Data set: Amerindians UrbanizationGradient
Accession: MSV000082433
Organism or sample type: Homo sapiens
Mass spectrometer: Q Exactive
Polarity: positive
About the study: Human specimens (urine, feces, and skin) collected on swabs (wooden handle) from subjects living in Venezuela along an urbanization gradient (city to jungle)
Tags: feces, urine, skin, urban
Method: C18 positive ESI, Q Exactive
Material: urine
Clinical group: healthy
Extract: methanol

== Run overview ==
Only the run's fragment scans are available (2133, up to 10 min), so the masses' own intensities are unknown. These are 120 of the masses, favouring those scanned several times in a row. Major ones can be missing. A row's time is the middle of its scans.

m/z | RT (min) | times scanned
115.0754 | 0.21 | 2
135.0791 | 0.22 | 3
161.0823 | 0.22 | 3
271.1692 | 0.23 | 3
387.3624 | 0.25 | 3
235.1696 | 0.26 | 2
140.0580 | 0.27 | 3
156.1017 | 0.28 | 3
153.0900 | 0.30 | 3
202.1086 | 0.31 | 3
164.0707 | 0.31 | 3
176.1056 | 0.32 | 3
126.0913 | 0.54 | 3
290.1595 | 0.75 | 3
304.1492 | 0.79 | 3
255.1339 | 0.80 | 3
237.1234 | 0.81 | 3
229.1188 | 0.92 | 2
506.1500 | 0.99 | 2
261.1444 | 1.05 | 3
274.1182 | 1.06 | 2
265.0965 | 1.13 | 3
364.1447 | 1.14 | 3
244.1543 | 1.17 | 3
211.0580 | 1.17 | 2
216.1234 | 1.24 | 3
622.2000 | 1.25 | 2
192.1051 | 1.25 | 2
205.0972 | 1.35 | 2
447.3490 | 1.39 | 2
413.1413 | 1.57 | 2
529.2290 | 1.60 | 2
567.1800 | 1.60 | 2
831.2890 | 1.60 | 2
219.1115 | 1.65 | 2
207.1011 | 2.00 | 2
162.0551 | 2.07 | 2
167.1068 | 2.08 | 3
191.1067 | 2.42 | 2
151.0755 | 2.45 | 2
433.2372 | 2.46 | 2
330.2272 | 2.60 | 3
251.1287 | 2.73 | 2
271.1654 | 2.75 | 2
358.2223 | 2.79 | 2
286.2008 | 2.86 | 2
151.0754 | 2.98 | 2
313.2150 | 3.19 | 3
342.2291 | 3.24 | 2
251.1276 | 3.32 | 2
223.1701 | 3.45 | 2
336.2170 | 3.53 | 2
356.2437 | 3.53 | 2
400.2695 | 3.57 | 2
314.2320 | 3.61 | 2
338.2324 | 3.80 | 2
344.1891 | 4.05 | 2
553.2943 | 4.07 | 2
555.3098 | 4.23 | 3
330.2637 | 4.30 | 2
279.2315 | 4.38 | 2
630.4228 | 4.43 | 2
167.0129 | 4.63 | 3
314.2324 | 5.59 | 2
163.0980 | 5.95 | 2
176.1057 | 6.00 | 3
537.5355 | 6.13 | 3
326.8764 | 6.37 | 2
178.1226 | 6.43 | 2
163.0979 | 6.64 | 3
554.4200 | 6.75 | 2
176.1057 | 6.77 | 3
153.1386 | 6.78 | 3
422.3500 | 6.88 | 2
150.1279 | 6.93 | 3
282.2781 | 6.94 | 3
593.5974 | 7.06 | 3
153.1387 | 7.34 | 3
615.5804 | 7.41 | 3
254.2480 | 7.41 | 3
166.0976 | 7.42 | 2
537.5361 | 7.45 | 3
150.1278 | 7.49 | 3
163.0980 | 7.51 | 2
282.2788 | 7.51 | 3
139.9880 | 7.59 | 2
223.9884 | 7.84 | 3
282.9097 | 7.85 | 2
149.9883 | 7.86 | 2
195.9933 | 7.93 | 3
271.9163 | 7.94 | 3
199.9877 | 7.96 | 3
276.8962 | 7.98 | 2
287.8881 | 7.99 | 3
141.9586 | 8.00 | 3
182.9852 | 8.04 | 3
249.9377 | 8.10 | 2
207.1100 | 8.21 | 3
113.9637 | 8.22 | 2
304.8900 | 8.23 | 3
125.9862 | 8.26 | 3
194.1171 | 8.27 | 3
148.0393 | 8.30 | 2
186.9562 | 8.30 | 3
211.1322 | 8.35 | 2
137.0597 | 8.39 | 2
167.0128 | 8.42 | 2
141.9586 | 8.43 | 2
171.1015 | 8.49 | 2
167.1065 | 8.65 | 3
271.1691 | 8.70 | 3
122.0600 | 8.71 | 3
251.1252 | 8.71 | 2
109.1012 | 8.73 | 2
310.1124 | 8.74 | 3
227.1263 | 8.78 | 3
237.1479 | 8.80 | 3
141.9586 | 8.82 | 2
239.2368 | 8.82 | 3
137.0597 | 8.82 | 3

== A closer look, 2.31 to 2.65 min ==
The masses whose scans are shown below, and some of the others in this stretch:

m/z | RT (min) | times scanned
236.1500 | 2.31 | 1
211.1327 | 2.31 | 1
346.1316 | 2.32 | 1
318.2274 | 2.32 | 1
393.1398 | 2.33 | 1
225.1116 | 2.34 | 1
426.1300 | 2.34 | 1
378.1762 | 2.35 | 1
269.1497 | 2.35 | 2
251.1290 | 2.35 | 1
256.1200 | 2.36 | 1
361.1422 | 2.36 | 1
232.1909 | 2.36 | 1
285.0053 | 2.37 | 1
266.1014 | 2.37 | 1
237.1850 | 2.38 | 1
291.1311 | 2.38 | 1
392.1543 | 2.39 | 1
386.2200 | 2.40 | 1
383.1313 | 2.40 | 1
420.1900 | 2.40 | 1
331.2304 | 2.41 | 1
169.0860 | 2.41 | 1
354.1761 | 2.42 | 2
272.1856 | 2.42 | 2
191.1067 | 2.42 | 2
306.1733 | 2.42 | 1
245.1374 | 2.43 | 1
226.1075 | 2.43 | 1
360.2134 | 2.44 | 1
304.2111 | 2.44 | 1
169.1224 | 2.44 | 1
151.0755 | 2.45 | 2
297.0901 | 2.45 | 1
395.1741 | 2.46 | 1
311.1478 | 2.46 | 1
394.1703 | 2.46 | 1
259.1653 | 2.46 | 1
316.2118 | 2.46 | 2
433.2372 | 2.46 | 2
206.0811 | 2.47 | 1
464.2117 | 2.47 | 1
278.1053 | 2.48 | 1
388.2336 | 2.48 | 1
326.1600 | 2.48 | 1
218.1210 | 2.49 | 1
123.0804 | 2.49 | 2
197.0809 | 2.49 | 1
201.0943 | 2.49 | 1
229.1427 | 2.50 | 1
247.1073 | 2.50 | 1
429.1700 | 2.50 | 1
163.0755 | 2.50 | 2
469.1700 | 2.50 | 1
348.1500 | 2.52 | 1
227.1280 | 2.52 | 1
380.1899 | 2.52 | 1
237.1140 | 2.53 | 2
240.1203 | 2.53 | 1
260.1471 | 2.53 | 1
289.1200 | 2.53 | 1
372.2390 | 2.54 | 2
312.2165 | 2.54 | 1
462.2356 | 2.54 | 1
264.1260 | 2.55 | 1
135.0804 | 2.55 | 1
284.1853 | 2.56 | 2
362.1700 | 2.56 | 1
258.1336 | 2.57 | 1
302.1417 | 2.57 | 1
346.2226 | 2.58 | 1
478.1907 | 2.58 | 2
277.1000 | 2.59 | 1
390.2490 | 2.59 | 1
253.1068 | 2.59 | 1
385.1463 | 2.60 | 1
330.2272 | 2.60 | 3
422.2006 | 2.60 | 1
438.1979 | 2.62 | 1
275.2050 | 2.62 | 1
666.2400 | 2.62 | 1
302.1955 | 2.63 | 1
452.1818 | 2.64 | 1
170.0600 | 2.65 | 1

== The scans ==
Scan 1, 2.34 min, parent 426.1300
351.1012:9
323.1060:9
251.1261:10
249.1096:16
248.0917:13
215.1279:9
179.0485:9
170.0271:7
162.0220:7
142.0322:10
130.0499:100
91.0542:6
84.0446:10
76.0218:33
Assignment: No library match. Formula: undetermined. Low-mass fragments fit 130.0499 C5H8NO3+, 91.0542 C7H7+, 84.0446 C4H6NO+.

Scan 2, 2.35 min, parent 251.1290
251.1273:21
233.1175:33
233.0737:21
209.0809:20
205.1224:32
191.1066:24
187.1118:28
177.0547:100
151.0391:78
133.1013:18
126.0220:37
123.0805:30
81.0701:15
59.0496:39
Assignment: Ion formula probably C14H19O4+.
Peak assignments:
m/z 59.0496 C3H7O+
m/z 81.0701 C6H9+
m/z 123.0805 C8H11O+
m/z 133.1013 C10H13+
m/z 151.0391 C8H7O3+
m/z 177.0547 C10H9O3+
m/z 187.1118 C13H15O+
m/z 191.1066 C12H15O2+
m/z 205.1224 C13H17O2+
m/z 209.0809 C11H13O4+
m/z 233.1175 C14H17O3+
m/z 251.1273 precursor

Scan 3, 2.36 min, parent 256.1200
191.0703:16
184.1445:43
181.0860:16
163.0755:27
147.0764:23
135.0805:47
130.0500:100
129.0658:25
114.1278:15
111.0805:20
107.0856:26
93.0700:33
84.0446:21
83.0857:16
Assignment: Ion formula probably C12H18NO5+.
Peak assignments:
m/z 83.0857 C6H11+
m/z 84.0446 C4H6NO+
m/z 93.0700 C7H9+
m/z 107.0856 C8H11+
m/z 111.0805 C7H11O+
m/z 130.0500 C5H8NO3+
m/z 135.0805 C9H11O+
m/z 163.0755 C10H11O2+
m/z 181.0860 C10H13O3+
m/z 191.0703 C11H11O3+

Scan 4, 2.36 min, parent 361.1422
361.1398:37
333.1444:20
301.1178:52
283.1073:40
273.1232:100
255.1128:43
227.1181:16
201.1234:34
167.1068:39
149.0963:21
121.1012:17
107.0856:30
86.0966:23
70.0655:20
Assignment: Ion C18H21N2O6+, likely [M+H]+ of C18H20N2O6; structure open.
Peak assignments:
m/z 70.0655 C4H8N+
m/z 86.0966 C5H12N+
m/z 107.0856 C8H11+
m/z 121.1012 C9H13+
m/z 149.0963 C10H13O+
m/z 167.1068 C10H15O2+
m/z 227.1181 C14H15N2O+
m/z 255.1128 C15H15N2O2+
m/z 273.1232 C15H17N2O3+
m/z 283.1073 C16H15N2O3+
m/z 301.1178 C16H17N2O4+
m/z 333.1444 C17H21N2O5+
m/z 361.1398 precursor
Candidates for C18H20N2O6 [M+H]+, with the chance of each:
CC1=C(CCC(=O)O)C(=Cc2[nH]c(C=O)c(C)c2CCC(=O)O)NC1=O (in silico) (9%)
Cc1c(-c2[nH]c(C=O)c(CCC(=O)O)c2C)[nH]c(C=O)c1CCC(=O)O (in silico) (3%)
Cc1c(C=O)[nH]c(-c2[nH]c(C=O)c(C)c2CCC(=O)O)c1CCC(=O)O (in silico) (3%)
something else (85%)

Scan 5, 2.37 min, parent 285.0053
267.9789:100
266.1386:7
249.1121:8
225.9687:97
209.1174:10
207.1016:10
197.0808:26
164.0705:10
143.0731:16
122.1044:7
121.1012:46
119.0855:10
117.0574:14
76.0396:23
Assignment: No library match. Formula: undetermined. Losses from the precursor: NH3 to 267.9789. Low-mass fragments fit 76.0396 C2H6NO2+.

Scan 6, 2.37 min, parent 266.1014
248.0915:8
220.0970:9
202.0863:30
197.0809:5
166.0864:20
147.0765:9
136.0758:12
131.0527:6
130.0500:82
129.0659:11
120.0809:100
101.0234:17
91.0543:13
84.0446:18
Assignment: [M+H]+ of C13H15NO5; best candidate, uncertain: N-succinyl-phenylalanine, O=C(O)CCC(=O)NC(Cc1ccccc1)C(=O)O. Class: Carboxylic acids and derivatives.
Peak assignments:
m/z 84.0446 C4H6NO+
m/z 91.0543 C7H7+
m/z 101.0234 C4H5O3+
m/z 120.0809 C8H10N+
m/z 130.0500 C5H8NO3+
m/z 136.0758 C8H10NO+
m/z 166.0864 C9H12NO2+
m/z 197.0809 C10H13O4+
m/z 202.0863 C12H12NO2+
m/z 220.0970 C12H14NO3+
m/z 248.0915 C13H14NO4+
Candidates for C13H15NO5 [M+H]+, with the chance of each:
N-succinyl-phenylalanine, O=C(O)CCC(=O)NC(Cc1ccccc1)C(=O)O (69%)
something else (31%)

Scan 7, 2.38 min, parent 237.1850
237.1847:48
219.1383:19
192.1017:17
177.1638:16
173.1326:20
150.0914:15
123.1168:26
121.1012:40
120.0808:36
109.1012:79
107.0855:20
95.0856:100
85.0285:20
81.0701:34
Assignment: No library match. Candidate ion formulas, none certain: C15H25O2+ 0.89. Under C15H25O2+: fragment formulas: 177.1638 C13H21+, 173.1326 C13H17+, 123.1168 C9H15+, 121.1012 C9H13+, 109.1012 C8H13+, 107.0855 C8H11+, 95.0856 C7H11+, 85.0285 C4H5O2+, 81.0701 C6H9+. Losses from the precursor: C2H4O2 to 177.1638.

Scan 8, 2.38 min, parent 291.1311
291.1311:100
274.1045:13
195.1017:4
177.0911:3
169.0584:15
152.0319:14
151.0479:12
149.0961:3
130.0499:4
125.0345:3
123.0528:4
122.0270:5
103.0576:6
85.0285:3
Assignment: Ion C13H20N2NaO4+, likely [M+Na]+ of C13H20N2O4; structure open.
Peak assignments:
m/z 85.0285 C4H5O2+
m/z 123.0528 C4H8N2NaO+
m/z 125.0345 C5H5N2O2+
m/z 130.0499 C5H8NO3+
m/z 149.0961 C10H13O+
m/z 151.0479 C5H8N2NaO2+
m/z 152.0319 C5H7NNaO3+
m/z 169.0584 C5H10N2NaO3+
m/z 177.0911 C11H13O2+
m/z 195.1017 C11H15O3+
m/z 274.1045 C13H17NNaO4+
m/z 291.1311 precursor

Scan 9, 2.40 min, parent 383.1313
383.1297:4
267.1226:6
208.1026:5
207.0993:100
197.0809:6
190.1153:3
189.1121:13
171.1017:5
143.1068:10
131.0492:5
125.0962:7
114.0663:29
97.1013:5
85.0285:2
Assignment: Ion C16H24NaO9+, likely [M+Na]+ of C16H24O9; structure open.
Peak assignments:
m/z 97.1013 C7H13+
m/z 125.0962 C8H13O+
m/z 131.0492 C9H7O+
m/z 143.1068 C8H15O2+
m/z 171.1017 C9H15O3+
m/z 189.1121 C9H17O4+
m/z 197.0809 C10H13O4+
m/z 207.0993 C10H16NaO3+
m/z 267.1226 C14H19O5+
m/z 383.1297 precursor

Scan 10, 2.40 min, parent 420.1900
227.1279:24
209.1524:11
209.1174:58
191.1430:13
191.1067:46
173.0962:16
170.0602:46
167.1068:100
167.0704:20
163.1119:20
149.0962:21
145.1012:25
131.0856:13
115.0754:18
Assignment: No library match. Formula: undetermined. Low-mass fragments fit 145.1012 C11H13+, 131.0856 C10H11+.

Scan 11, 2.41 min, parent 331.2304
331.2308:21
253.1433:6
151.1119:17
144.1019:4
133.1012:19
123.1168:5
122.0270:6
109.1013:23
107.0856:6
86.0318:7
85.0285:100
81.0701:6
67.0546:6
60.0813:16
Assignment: A weak lead: CAR 10:1;O, C17H31NO5, [M+H]+. The selected precursor is its M+1 isotope peak.

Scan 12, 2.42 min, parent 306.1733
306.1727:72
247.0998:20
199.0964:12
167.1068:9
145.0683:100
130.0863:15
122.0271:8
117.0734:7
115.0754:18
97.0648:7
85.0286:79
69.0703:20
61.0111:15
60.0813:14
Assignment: Ion C14H28NO4S+, likely [M+H]+ of C14H27NO4S; structure open.
Peak assignments:
m/z 60.0813 C3H10N+
m/z 61.0111 C2H5S+
m/z 69.0703 C5H9+
m/z 85.0286 C4H5O2+
m/z 97.0648 C6H9O+
m/z 115.0754 C6H11O2+
m/z 117.0734 C6H13S+
m/z 122.0271 C3H8NO2S+
m/z 130.0863 C6H12NO2+
m/z 145.0683 C7H13OS+
m/z 167.1068 C10H15O2+
m/z 199.0964 C10H15O4+
m/z 247.0998 C11H19O4S+
m/z 306.1727 precursor
Candidates for C14H27NO4S [M+H]+, with the chance of each:
CSCCCCCC(=O)OC(CC(=O)[O-])C[N+](C)(C)C (in silico) (21%)
something else (79%)

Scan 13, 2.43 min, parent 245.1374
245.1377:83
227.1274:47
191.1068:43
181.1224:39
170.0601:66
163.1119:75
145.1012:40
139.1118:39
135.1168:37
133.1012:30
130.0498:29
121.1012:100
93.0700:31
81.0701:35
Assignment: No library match. Formula: undetermined. Losses from the precursor: H2O to 227.1274, 3 H2O to 191.1068, CH2O2 + H2O to 181.1224. Low-mass fragments fit 145.1012 C11H13+, 135.1168 C10H15+, 133.1012 C10H13+, 121.1012 C9H13+, 93.0700 C7H9+, 81.0701 C6H9+.

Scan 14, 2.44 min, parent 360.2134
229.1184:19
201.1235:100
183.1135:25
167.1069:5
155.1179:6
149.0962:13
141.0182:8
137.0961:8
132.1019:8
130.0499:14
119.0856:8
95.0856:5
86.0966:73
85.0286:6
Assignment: Tentatively Asp-Ile-Ile, CCC(C)C(NC(=O)C(NC(=O)C(N)CC(=O)O)C(C)CC)C(=O)O or a related isomer (C16H29N3O6, [M+H]+).
Peak assignments:
m/z 85.0286 C4H5O2+
m/z 86.0966 C5H12N+
m/z 95.0856 C7H11+
m/z 119.0856 C9H11+
m/z 130.0499 C5H8NO3+
m/z 132.1019 C6H14NO2+
m/z 137.0961 C9H13O+
m/z 141.0182 C6H5O4+
m/z 149.0962 C10H13O+
m/z 155.1179 C8H15N2O+
m/z 167.1069 C10H15O2+
m/z 183.1135 C9H15N2O2+
m/z 201.1235 C9H17N2O3+
m/z 229.1184 C10H17N2O4+

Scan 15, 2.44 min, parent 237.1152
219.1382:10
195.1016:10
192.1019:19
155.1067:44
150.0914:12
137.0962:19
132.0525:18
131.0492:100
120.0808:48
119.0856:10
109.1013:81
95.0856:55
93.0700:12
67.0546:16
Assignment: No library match. Candidate ion formulas, none certain: C13H18ClN2+ 0.22. Low-mass fragments fit 120.0808 C8H10N+, 119.0856 C9H11+, 109.1013 C8H13+, 95.0856 C7H11+, 93.0700 C7H9+, 67.0546 C5H7+. Commonly read as 120.0808 (phenylalanine immonium), though other structures fit.

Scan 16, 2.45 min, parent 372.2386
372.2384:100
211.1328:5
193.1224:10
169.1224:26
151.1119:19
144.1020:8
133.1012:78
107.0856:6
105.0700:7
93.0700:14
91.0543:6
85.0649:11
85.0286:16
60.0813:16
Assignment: Ion C19H34NO6+, likely [M+H]+ of C19H33NO6; structure open. A better scan would help confirm this.
Peak assignments:
m/z 60.0813 C3H10N+
m/z 85.0286 C4H5O2+
m/z 85.0649 C5H9O+
m/z 91.0543 C7H7+
m/z 93.0700 C7H9+
m/z 105.0700 C8H9+
m/z 107.0856 C8H11+
m/z 133.1012 C10H13+
m/z 144.1020 C7H14NO2+
m/z 151.1119 C10H15O+
m/z 169.1224 C10H17O2+
m/z 193.1224 C12H17O2+
m/z 211.1328 C12H19O3+
m/z 372.2384 precursor

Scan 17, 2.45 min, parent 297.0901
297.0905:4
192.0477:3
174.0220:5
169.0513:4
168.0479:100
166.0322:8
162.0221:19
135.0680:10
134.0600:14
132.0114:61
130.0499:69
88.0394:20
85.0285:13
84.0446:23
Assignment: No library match. Candidate ion formulas, none certain: C13H17N2O4S+ 0.63. The first would be C13H16N2O4S as [M+H]+. Under C13H17N2O4S+: fragment formulas: 174.0220 C6H8NO3S+, 168.0479 C8H10NOS+, 166.0322 C8H8NOS+, 162.0221 C5H8NO3S+, 134.0600 C8H8NO+, 132.0114 C4H6NO2S+, 130.0499 C5H8NO3+, 88.0394 C3H6NO2+, 85.0285 C4H5O2+, 84.0446 C4H6NO+. Losses from the precursor: C5H7NO3 to 168.0479.

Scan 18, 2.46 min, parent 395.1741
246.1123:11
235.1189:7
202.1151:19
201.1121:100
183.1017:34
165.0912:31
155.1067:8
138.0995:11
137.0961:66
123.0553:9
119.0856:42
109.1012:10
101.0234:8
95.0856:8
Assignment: Ion C16H28NO10+, likely [M+NH4]+ of C16H24O10; structure open. The selected precursor is its M+1 isotope peak.

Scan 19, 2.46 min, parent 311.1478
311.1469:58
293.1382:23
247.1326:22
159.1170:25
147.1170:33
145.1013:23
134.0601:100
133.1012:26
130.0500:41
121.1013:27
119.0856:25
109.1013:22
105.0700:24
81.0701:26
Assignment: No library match. Formula: undetermined. Losses from the precursor: H2O to 293.1382, CH2O2 + H2O to 247.1326. Low-mass fragments fit 159.1170 C12H15+, 147.1170 C11H15+, 145.1013 C11H13+, 133.1012 C10H13+, 130.0500 C5H8NO3+, 121.1013 C9H13+, 119.0856 C9H11+, 109.1013 C8H13+, 105.0700 C8H9+, 81.0701 C6H9+.

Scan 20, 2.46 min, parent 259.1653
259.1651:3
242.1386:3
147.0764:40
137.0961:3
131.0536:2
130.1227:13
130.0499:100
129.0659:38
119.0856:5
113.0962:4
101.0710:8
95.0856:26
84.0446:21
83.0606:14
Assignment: Tentatively 4-methylhexanoylglutamine, CCC(C)CCC(=O)NC(CCC(N)=O)C(=O)O or a related isomer (C12H22N2O4, [M+H]+). Class: Carboxylic acids and derivatives.
Peak assignments:
m/z 83.0606 C4H7N2+
m/z 84.0446 C4H6NO+
m/z 95.0856 C7H11+
m/z 101.0710 C4H9N2O+
m/z 113.0962 C7H13O+
m/z 119.0856 C9H11+
m/z 129.0659 C5H9N2O2+
m/z 130.0499 C5H8NO3+
m/z 130.1227 C7H16NO+
m/z 147.0764 C5H11N2O3+
m/z 259.1651 precursor

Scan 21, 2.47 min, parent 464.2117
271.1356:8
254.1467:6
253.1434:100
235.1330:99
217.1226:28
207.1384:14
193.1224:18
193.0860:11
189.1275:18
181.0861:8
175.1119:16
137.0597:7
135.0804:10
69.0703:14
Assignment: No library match. Formula: undetermined. Low-mass fragments fit 69.0703 C5H9+.

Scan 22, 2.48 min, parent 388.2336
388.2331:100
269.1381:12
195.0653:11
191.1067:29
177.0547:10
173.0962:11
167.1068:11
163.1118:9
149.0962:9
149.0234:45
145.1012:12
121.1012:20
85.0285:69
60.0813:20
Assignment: Ion C19H34NO7+, likely [M+H]+ of C19H33NO7; structure open. Class: Fatty Acyls.
Peak assignments:
m/z 60.0813 C3H10N+
m/z 85.0285 C4H5O2+
m/z 121.1012 C9H13+
m/z 145.1012 C11H13+
m/z 149.0234 C8H5O3+
m/z 149.0962 C10H13O+
m/z 163.1118 C11H15O+
m/z 167.1068 C10H15O2+
m/z 173.0962 C12H13O+
m/z 177.0547 C10H9O3+
m/z 191.1067 C12H15O2+
m/z 195.0653 C10H11O4+
m/z 269.1381 C14H21O5+
m/z 388.2331 precursor

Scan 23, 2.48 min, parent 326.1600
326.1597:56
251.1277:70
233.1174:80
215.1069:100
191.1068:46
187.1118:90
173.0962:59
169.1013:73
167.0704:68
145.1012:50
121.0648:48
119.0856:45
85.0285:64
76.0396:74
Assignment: Ion C16H24NO6+, likely [M+H]+ of C16H23NO6; structure open.
Peak assignments:
m/z 76.0396 C2H6NO2+
m/z 85.0285 C4H5O2+
m/z 119.0856 C9H11+
m/z 121.0648 C8H9O+
m/z 145.1012 C11H13+
m/z 167.0704 C9H11O3+
m/z 169.1013 C13H13+
m/z 173.0962 C12H13O+
m/z 187.1118 C13H15O+
m/z 191.1068 C12H15O2+
m/z 215.1069 C14H15O2+
m/z 233.1174 C14H17O3+
m/z 251.1277 C14H19O4+
m/z 326.1597 precursor

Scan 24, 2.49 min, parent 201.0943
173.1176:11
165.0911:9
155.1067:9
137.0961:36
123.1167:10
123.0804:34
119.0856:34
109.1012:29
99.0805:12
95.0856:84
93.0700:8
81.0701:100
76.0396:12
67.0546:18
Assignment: The ion is C10H17O2S+.
Peak assignments:
m/z 67.0546 C5H7+
m/z 81.0701 C6H9+
m/z 93.0700 C7H9+
m/z 95.0856 C7H11+
m/z 99.0805 C6H11O+
m/z 109.1012 C8H13+
m/z 119.0856 C9H11+
m/z 123.0804 C8H11O+
m/z 123.1167 C9H15+
m/z 137.0961 C9H13O+
m/z 155.1067 C9H15O2+
m/z 165.0911 C10H13O2+

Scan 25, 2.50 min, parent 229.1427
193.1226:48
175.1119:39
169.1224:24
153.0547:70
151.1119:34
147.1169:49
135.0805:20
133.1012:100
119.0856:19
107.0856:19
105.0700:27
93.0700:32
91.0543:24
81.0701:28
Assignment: Ion C12H21O4+, likely [M+H]+ of C12H20O4; structure open. A better scan would help confirm this.
Peak assignments:
m/z 81.0701 C6H9+
m/z 91.0543 C7H7+
m/z 93.0700 C7H9+
m/z 105.0700 C8H9+
m/z 107.0856 C8H11+
m/z 119.0856 C9H11+
m/z 133.1012 C10H13+
m/z 135.0805 C9H11O+
m/z 147.1169 C11H15+
m/z 151.1119 C10H15O+
m/z 169.1224 C10H17O2+
m/z 175.1119 C12H15O+
m/z 193.1226 C12H17O2+

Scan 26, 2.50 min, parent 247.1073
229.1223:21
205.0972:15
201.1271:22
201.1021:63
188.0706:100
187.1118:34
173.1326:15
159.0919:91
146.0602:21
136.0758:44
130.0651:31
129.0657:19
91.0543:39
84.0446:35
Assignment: Tentatively N-Acetyltryptophan, CC(=O)NC(Cc1c[nH]c2ccccc12)C(=O)O or a related isomer (C13H14N2O3, [M+H]+).
Peak assignments:
m/z 84.0446 C4H6NO+
m/z 91.0543 C7H7+
m/z 129.0657 C5H9N2O2+
m/z 130.0651 C9H8N+
m/z 136.0758 C8H10NO+
m/z 146.0602 C9H8NO+
m/z 159.0919 C10H11N2+
m/z 188.0706 C11H10NO2+
m/z 201.1021 C12H13N2O+
m/z 205.0972 C11H13N2O2+

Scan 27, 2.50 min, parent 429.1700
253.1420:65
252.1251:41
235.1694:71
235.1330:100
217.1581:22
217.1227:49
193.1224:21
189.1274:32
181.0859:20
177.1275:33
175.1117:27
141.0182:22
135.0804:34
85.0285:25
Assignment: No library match. Formula: undetermined. Low-mass fragments fit 85.0285 C4H5O2+.

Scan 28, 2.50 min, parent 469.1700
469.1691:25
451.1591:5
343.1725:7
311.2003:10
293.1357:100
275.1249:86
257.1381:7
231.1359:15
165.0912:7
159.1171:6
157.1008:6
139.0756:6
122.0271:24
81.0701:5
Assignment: Ion formula probably C20H30NaO11+.
Peak assignments:
m/z 81.0701 C6H9+
m/z 139.0756 C8H11O2+
m/z 157.1008 C12H13+
m/z 159.1171 C12H15+
m/z 165.0912 C10H13O2+
m/z 231.1359 C13H20NaO2+
m/z 257.1381 C13H21O5+
m/z 275.1249 C14H20NaO4+
m/z 293.1357 C14H22NaO5+
m/z 451.1591 C20H28NaO10+
m/z 469.1691 precursor

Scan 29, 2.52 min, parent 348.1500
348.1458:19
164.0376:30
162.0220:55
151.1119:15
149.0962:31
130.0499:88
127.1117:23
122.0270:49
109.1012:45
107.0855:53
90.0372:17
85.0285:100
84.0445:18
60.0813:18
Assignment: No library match. Formula: undetermined. Low-mass fragments fit 130.0499 C5H8NO3+, 109.1012 C8H13+, 107.0855 C8H11+, 85.0285 C4H5O2+, 84.0445 C4H6NO+, 60.0813 C3H10N+. Commonly read as 85.0285 (the acylcarnitine marker), 84.0445 (glutamate or glutamine fragment), though other structures fit.

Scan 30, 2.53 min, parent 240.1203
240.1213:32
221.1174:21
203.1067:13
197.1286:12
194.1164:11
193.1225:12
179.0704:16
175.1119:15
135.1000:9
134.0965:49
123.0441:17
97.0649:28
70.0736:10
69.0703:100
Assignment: Ion C10H19NNaO4+, likely [M+Na]+ of C10H19NO4; structure open. Class: Carboxylic acids and derivatives. This ion alone may not settle the call.
Peak assignments:
m/z 69.0703 C5H9+
m/z 97.0649 C6H9O+
m/z 123.0441 C7H7O2+
m/z 134.0965 C9H12N+
m/z 194.1164 C9H17NNaO2+
m/z 240.1213 precursor

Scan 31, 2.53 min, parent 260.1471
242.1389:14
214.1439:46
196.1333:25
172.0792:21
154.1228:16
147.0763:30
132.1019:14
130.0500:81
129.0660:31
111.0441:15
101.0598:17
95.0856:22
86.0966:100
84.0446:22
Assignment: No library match. Formula: undetermined. Low-mass fragments fit 95.0856 C7H11+, 86.0966 C5H12N+. Commonly read as 86.0966 (leucine or isoleucine immonium), though other structures fit.

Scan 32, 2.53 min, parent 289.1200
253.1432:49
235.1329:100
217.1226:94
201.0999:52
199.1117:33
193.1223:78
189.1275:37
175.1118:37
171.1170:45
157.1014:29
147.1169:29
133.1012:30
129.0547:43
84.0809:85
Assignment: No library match. Formula: undetermined. Losses from the precursor: HCl to 253.1432. Low-mass fragments fit 171.1170 C13H15+, 157.1014 C12H13+, 147.1169 C11H15+, 133.1012 C10H13+, 84.0809 C5H10N+. Commonly read as 84.0809 (lysine or pipecolate immonium), though other structures fit.

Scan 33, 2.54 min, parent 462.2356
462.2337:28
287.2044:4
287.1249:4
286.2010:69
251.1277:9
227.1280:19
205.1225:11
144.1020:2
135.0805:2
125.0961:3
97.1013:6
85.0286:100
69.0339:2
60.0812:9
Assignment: Ion C21H36NO10+, likely [M+H]+ of C21H35NO10; structure open. Class: Fatty Acyls.
Peak assignments:
m/z 60.0812 C3H10N+
m/z 85.0286 C4H5O2+
m/z 97.1013 C7H13+
m/z 205.1225 C13H17O2+
m/z 227.1280 C12H19O4+
m/z 251.1277 C14H19O4+
m/z 286.2010 C15H28NO4+
m/z 462.2337 precursor

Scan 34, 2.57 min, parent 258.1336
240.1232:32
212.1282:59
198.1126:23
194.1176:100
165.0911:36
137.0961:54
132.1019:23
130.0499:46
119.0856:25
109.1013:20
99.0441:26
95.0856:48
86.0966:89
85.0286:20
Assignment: Ion C12H20NO5+, likely [M+H]+ of C12H19NO5; structure open. Class: Carboxylic acids and derivatives.
Peak assignments:
m/z 85.0286 C4H5O2+
m/z 86.0966 C5H12N+
m/z 95.0856 C7H11+
m/z 99.0441 C5H7O2+
m/z 109.1013 C8H13+
m/z 119.0856 C9H11+
m/z 130.0499 C5H8NO3+
m/z 132.1019 C6H14NO2+
m/z 137.0961 C9H13O+
m/z 165.0911 C10H13O2+
m/z 194.1176 C11H16NO2+
m/z 198.1126 C10H16NO3+
m/z 212.1282 C11H18NO3+
m/z 240.1232 C12H18NO4+
Candidates for C12H19NO5 [M+H]+, with the chance of each:
2-[[(E)-hept-2-enoyl]amino]pentanedioic acid, CCCCC=CC(=O)NC(CCC(=O)O)C(=O)O (18%)
CCC(C)C(NC(=O)CC=CCC(=O)O)C(=O)O (in silico) (3%)
something else (79%)

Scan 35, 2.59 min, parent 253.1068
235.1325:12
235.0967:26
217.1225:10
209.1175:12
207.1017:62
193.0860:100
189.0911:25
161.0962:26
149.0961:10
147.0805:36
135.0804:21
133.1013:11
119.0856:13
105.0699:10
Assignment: Ion C13H17O5+, likely [M+H]+ of C13H16O5; structure open.
Peak assignments:
m/z 105.0699 C8H9+
m/z 119.0856 C9H11+
m/z 133.1013 C10H13+
m/z 135.0804 C9H11O+
m/z 147.0805 C10H11O+
m/z 149.0961 C10H13O+
m/z 161.0962 C11H13O+
m/z 189.0911 C12H13O2+
m/z 193.0860 C11H13O3+
m/z 207.1017 C12H15O3+
m/z 209.1175 C12H17O3+
m/z 235.0967 C13H15O4+

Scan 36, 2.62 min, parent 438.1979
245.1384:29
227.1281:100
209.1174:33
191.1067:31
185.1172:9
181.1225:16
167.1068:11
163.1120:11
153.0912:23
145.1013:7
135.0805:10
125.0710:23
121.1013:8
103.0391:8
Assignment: Ion C18H32NO11+, likely [M+NH4]+ of C18H28O11; structure open.
Peak assignments:
m/z 103.0391 C4H7O3+
m/z 121.1013 C9H13+
m/z 135.0805 C9H11O+
m/z 145.1013 C11H13+
m/z 153.0912 C9H13O2+
m/z 163.1120 C11H15O+
m/z 167.1068 C10H15O2+
m/z 181.1225 C11H17O2+
m/z 185.1172 C10H17O3+
m/z 191.1067 C12H15O2+
m/z 209.1174 C12H17O3+
m/z 227.1281 C12H19O4+
m/z 245.1384 C12H21O5+

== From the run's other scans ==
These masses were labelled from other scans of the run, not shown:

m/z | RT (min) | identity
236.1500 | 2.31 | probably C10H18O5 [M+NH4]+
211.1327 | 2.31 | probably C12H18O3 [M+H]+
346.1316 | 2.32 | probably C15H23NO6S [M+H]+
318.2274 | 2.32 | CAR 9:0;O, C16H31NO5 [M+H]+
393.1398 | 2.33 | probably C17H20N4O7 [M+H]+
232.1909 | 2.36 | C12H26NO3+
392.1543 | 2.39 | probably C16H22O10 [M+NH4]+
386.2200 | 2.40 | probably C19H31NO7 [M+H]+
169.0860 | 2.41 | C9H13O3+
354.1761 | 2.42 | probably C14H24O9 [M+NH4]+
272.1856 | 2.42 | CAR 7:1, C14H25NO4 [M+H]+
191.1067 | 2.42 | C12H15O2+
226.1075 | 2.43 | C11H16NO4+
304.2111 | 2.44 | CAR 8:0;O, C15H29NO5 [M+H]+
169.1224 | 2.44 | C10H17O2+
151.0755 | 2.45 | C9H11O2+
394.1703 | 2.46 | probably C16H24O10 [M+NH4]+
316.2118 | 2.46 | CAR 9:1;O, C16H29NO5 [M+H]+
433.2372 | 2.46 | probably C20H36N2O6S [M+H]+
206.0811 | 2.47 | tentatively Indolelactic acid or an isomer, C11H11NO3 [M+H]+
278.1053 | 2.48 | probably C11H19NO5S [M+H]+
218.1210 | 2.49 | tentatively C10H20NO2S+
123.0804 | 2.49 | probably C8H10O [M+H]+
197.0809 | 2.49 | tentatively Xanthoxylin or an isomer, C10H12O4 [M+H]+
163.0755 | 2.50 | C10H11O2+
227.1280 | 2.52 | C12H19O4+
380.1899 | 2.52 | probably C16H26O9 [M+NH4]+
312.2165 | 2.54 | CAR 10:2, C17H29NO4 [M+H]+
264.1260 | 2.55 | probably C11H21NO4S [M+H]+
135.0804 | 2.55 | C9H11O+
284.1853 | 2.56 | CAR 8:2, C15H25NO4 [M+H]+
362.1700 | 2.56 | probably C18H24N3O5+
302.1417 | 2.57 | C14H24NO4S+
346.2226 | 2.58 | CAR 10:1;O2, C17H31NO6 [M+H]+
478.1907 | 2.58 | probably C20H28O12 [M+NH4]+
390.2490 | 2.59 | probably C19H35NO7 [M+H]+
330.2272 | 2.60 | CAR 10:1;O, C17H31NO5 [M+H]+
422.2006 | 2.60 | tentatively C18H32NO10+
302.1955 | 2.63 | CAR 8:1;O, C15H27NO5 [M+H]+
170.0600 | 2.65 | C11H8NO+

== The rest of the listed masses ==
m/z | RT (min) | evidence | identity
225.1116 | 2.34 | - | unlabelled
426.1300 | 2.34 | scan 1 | unlabelled
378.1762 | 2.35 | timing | probably [M+NH4]+ of the molecule that gives 383.1313 (C16H24O9)
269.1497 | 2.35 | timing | probably [M+H]+ of the molecule that gives 291.1311 (C13H20N2O4)
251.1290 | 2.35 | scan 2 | tentatively C14H19O4+
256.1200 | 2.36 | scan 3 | tentatively C12H18NO5+
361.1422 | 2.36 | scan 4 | probably C18H20N2O6 [M+H]+
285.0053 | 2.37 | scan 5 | unlabelled
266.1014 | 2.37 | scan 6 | tentatively N-succinyl-phenylalanine, C13H15NO5 [M+H]+
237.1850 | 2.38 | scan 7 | unlabelled
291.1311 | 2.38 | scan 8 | probably C13H20N2O4 [M+Na]+
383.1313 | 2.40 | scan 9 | probably C16H24O9 [M+Na]+
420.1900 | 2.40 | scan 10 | unlabelled
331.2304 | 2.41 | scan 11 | perhaps an isotope peak of C17H32NO5+
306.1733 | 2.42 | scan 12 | probably C14H27NO4S [M+H]+
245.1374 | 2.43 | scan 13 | unlabelled
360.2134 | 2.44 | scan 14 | tentatively Asp-Ile-Ile or an isomer, C16H29N3O6 [M+H]+
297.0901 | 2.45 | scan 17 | unlabelled
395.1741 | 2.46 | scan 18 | perhaps an isotope peak of C16H28NO10+
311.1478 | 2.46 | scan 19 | unlabelled
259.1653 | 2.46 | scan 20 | tentatively 4-methylhexanoylglutamine or an isomer, C12H22N2O4 [M+H]+
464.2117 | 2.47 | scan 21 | unlabelled
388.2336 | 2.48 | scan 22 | probably C19H33NO7 [M+H]+
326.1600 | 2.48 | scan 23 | probably C16H23NO6 [M+H]+
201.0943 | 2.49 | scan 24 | C10H17O2S+
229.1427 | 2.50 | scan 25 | probably C12H20O4 [M+H]+
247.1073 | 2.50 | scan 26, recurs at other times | tentatively N-Acetyltryptophan or an isomer, C13H14N2O3 [M+H]+ (perhaps background, or a peak's tail)
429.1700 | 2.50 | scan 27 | unlabelled
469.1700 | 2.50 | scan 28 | tentatively C20H30NaO11+
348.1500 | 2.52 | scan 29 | unlabelled
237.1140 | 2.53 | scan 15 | unlabelled
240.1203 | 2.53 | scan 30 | probably C10H19NO4 [M+Na]+
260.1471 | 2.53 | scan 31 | unlabelled
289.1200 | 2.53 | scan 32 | unlabelled
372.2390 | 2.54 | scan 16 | probably C19H33NO6 [M+H]+
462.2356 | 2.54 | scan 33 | probably C21H35NO10 [M+H]+
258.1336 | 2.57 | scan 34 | probably C12H19NO5 [M+H]+
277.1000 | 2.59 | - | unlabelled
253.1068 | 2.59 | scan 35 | probably C13H16O5 [M+H]+
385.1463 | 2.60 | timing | probably [M+Na]+ of the molecule that gives 380.1899 (C16H26O9)
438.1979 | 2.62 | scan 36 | probably C18H28O11 [M+NH4]+
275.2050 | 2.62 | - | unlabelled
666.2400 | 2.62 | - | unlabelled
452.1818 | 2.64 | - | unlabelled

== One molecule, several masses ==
- At 2.38 min, 2 masses probably come from one molecule, C13H20N2O4: 291.1311 [M+Na]+ and 269.1497 [M+H]+.
- At 2.40 min, 2 masses probably come from one molecule, C16H24O9: 383.1313 [M+Na]+ and 378.1762 [M+NH4]+.
- At 2.52 min, 2 masses probably come from one molecule, C16H26O9: 380.1899 [M+NH4]+ and 385.1463 [M+Na]+.